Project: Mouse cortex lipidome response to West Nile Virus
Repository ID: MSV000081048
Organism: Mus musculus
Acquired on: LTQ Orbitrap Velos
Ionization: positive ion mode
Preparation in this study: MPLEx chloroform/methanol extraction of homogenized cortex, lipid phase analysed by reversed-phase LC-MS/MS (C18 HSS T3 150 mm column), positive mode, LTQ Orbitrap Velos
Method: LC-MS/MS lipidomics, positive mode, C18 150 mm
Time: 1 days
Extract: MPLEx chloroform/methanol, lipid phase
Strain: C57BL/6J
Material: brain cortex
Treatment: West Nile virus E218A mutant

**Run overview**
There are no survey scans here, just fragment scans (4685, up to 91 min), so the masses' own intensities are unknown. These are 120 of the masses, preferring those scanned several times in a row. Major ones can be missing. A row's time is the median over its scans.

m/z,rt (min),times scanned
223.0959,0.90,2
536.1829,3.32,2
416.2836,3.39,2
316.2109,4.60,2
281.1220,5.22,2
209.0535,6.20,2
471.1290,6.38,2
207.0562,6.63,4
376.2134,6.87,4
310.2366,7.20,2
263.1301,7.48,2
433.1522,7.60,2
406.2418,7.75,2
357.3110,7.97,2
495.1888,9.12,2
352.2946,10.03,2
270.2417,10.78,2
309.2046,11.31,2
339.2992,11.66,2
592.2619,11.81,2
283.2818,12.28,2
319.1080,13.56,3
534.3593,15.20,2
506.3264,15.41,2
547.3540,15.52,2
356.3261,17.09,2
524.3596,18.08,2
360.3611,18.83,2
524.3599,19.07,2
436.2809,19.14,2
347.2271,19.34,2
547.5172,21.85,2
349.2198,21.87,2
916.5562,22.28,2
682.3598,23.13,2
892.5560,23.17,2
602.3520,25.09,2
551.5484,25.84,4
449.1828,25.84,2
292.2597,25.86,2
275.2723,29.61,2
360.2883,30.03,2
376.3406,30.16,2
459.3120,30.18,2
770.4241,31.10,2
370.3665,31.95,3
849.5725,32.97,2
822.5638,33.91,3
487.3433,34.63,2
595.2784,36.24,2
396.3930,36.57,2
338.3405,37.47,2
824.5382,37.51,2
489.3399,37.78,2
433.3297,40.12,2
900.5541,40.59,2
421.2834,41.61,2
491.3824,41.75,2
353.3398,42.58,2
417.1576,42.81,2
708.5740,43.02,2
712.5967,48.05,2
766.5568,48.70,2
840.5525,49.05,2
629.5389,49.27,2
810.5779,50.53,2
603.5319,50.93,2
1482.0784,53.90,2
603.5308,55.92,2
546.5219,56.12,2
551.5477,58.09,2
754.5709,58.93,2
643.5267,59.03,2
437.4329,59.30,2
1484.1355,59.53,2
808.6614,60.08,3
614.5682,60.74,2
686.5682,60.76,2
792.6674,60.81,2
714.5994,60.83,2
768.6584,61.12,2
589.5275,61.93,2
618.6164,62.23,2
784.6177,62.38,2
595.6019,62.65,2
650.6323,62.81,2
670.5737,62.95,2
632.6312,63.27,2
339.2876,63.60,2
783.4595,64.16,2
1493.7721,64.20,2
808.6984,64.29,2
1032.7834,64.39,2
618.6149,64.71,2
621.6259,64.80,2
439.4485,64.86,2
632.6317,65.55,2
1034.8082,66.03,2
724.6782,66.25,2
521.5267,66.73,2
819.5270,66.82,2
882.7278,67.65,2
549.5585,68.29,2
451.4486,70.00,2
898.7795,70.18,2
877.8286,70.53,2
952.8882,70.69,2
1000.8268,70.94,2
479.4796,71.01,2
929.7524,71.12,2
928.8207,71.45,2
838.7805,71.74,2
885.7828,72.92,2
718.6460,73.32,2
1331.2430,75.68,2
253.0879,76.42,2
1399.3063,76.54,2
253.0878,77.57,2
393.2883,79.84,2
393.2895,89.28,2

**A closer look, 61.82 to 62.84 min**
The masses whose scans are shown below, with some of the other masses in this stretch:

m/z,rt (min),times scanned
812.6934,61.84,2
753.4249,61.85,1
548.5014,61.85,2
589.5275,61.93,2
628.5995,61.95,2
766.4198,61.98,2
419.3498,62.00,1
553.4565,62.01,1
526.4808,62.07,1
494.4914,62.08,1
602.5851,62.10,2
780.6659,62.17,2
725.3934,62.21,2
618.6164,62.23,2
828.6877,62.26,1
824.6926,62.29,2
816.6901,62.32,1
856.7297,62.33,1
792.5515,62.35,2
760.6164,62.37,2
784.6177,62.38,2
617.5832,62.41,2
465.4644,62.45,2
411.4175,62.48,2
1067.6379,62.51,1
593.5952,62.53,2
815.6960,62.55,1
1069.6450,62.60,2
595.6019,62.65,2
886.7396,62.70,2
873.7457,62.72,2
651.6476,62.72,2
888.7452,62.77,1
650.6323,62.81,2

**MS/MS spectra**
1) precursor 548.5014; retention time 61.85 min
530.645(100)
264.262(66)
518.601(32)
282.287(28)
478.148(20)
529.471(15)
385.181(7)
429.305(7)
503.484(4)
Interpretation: Ion formula probably C35H66NO3+. This scan alone may not settle the call.

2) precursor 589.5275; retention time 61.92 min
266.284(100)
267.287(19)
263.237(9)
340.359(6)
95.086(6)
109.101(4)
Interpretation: Ion formula probably C37H69N2O3+. Another ion of the same compound would help confirm this. Estimated probability 0.69.
Peak assignments: m/z 95.086 C7H11+; m/z 109.101 C8H13+; m/z 263.237 C18H31O+; m/z 266.284 C18H36N+

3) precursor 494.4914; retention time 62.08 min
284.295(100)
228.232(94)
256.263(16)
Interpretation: The ion is C32H64NO2+. Estimated probability 0.99.
Peak assignments: m/z 228.232 C14H30NO+; m/z 256.263 C16H34NO+; m/z 284.295 C18H38NO+

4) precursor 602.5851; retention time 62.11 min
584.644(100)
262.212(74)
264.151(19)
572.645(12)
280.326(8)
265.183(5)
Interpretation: The ion is C40H76NO2+. This scan alone may not settle the call. Some main peaks are unassigned, so the spectrum may be mixed.

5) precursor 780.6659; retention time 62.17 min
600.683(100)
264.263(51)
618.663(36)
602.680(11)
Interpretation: Ion formula probably C47H90NO7+.

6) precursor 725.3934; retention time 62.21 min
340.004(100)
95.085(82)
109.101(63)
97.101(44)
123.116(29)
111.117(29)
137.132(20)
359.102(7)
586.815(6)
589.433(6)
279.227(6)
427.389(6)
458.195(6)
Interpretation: Fragments with one fitting formula: 137.132 C10H17+, 123.116 C9H15+, 111.117 C8H15+, 109.101 C8H13+, 97.101 C7H13+, 95.085 C7H11+.

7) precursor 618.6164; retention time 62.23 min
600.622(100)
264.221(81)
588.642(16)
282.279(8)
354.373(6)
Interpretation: The ion is C41H80NO2+. This scan alone may not settle the call. Some main peaks are unassigned, so the spectrum may be mixed.

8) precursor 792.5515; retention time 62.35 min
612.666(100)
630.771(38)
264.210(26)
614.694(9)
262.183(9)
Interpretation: The ion is C45H79NO8P+. This scan alone may not settle the call. Some main peaks are unassigned, so the spectrum may be mixed.

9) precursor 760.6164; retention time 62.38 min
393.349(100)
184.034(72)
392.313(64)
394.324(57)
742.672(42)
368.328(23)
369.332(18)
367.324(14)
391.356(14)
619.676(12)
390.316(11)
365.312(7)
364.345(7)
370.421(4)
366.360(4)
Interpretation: Ion formula probably C43H87NO7P+. This scan alone may not settle the call.

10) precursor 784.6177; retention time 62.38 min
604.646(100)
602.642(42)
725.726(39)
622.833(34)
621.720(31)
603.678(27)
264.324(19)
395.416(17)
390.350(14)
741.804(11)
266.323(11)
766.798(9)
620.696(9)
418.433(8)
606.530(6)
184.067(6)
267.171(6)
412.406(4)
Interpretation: Ion formula probably C45H87NO7P+.

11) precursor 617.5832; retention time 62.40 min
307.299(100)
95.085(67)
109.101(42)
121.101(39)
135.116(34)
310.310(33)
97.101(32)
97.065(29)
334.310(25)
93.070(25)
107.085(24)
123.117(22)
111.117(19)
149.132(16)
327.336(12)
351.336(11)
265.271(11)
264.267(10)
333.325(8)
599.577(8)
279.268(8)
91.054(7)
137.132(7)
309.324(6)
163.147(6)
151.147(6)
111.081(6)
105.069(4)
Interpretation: Candidate ion formulas, none certain: C41H77O3+, score 0.85. Top candidate: [M+H]+ of C41H76O3. Under C41H77O3+: peaks explained: 599.577 C41H75O2+, 307.299 C21H39O+, 279.268 C19H35O+, 163.147 C12H19+, 151.147 C11H19+, 149.132 C11H17+, 137.132 C10H17+, 135.116 C10H15+, 123.117 C9H15+, 121.101 C9H13+, 111.117 C8H15+, 111.081 C7H11O+, 109.101 C8H13+, 107.085 C8H11+, 105.069 C8H9+, 97.101 C7H13+, 97.065 C6H9O+, 95.085 C7H11+, 93.070 C7H9+, 91.054 C7H7+.

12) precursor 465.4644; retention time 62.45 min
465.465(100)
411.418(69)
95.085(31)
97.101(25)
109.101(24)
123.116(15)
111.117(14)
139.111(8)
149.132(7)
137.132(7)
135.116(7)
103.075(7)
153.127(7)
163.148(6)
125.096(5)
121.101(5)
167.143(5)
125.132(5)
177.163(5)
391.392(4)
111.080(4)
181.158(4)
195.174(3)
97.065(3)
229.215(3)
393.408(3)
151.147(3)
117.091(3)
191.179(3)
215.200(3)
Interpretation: Level 4: C31H61O2+.
Peak assignments: m/z 95.085 C7H11+; m/z 97.065 C6H9O+; m/z 97.101 C7H13+; m/z 103.075 C5H11O2+; m/z 109.101 C8H13+; m/z 111.080 C7H11O+; m/z 111.117 C8H15+; m/z 117.091 C6H13O2+; m/z 121.101 C9H13+; m/z 123.116 C9H15+; m/z 125.096 C8H13O+; m/z 125.132 C9H17+; m/z 135.116 C10H15+; m/z 137.132 C10H17+; m/z 139.111 C9H15O+; m/z 149.132 C11H17+; m/z 151.147 C11H19+; m/z 153.127 C10H17O+; m/z 163.148 C12H19+; m/z 167.143 C11H19O+; m/z 177.163 C13H21+; m/z 181.158 C12H21O+; m/z 191.179 C14H23+; m/z 195.174 C13H23O+; m/z 215.200 C13H27O2+; m/z 229.215 C14H29O2+; m/z 391.392 C27H51O+ (C4H10O lost); m/z 393.408 C27H53O+ (C4H8O lost); m/z 411.418 C27H55O2+ (C4H6 lost); m/z 465.465 C31H61O2+ (precursor)

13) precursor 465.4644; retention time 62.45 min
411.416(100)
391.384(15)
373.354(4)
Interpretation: Ion formula probably C31H61O2+. Another ion of the same compound would help confirm this.

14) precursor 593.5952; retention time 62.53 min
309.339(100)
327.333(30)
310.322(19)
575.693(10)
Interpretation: Tentatively CCCCCCCCCCCCCCCCCC(=O)NCCNC(=O)CCCCCCCCCCCCCCCCC or a related isomer (C38H76N2O2, [M+H]+). Estimated probability 0.55.

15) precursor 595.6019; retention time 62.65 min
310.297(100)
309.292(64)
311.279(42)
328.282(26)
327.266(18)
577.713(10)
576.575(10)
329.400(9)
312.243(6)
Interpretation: Ion formula probably C38H77N2O2+. The selected precursor is its M+2 isotope peak.

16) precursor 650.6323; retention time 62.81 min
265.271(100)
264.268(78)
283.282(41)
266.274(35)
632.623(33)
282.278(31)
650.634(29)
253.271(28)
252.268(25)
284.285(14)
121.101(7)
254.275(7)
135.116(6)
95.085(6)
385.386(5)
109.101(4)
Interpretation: Ion formula probably C42H82NO3+. The selected precursor is its M+2 isotope peak.

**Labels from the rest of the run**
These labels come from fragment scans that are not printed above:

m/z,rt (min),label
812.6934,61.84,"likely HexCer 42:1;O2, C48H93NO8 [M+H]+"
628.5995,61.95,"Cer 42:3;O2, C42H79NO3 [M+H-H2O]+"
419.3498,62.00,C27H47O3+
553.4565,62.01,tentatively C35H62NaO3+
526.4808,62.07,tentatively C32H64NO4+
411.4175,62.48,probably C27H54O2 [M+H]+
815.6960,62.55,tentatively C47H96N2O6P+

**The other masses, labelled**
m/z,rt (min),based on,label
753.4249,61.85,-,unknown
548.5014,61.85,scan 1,tentatively C35H66NO3+
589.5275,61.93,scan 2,tentatively C37H69N2O3+
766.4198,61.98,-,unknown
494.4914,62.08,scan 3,C32H64NO2+
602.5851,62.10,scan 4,probably C40H76NO2+ (the spectrum may be mixed)
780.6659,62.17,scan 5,tentatively C47H90NO7+
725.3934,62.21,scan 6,unknown
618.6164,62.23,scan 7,probably C41H80NO2+ (the spectrum may be mixed)
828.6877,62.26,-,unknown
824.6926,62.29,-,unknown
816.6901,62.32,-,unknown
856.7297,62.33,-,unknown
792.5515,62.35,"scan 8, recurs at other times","probably C45H79NO8P+ (the spectrum may be mixed) (perhaps background, or a peak's tail)"
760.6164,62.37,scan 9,tentatively C43H87NO7P+
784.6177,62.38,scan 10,tentatively C45H87NO7P+
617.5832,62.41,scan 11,unknown
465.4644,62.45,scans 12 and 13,C31H61O2+
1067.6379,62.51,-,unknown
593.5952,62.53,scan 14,"tentatively CCCCCCCCCCCCCCCCCC(=O)NCCNC(=O)CCCCCCCCCCCCCCCCC or an isomer, C38H76N2O2 [M+H]+, usually a lab contaminant"
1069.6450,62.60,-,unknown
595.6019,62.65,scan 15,perhaps an isotope peak of C38H77N2O2+
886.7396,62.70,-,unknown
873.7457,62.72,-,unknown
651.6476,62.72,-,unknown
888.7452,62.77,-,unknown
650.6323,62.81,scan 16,perhaps an isotope peak of C42H82NO3+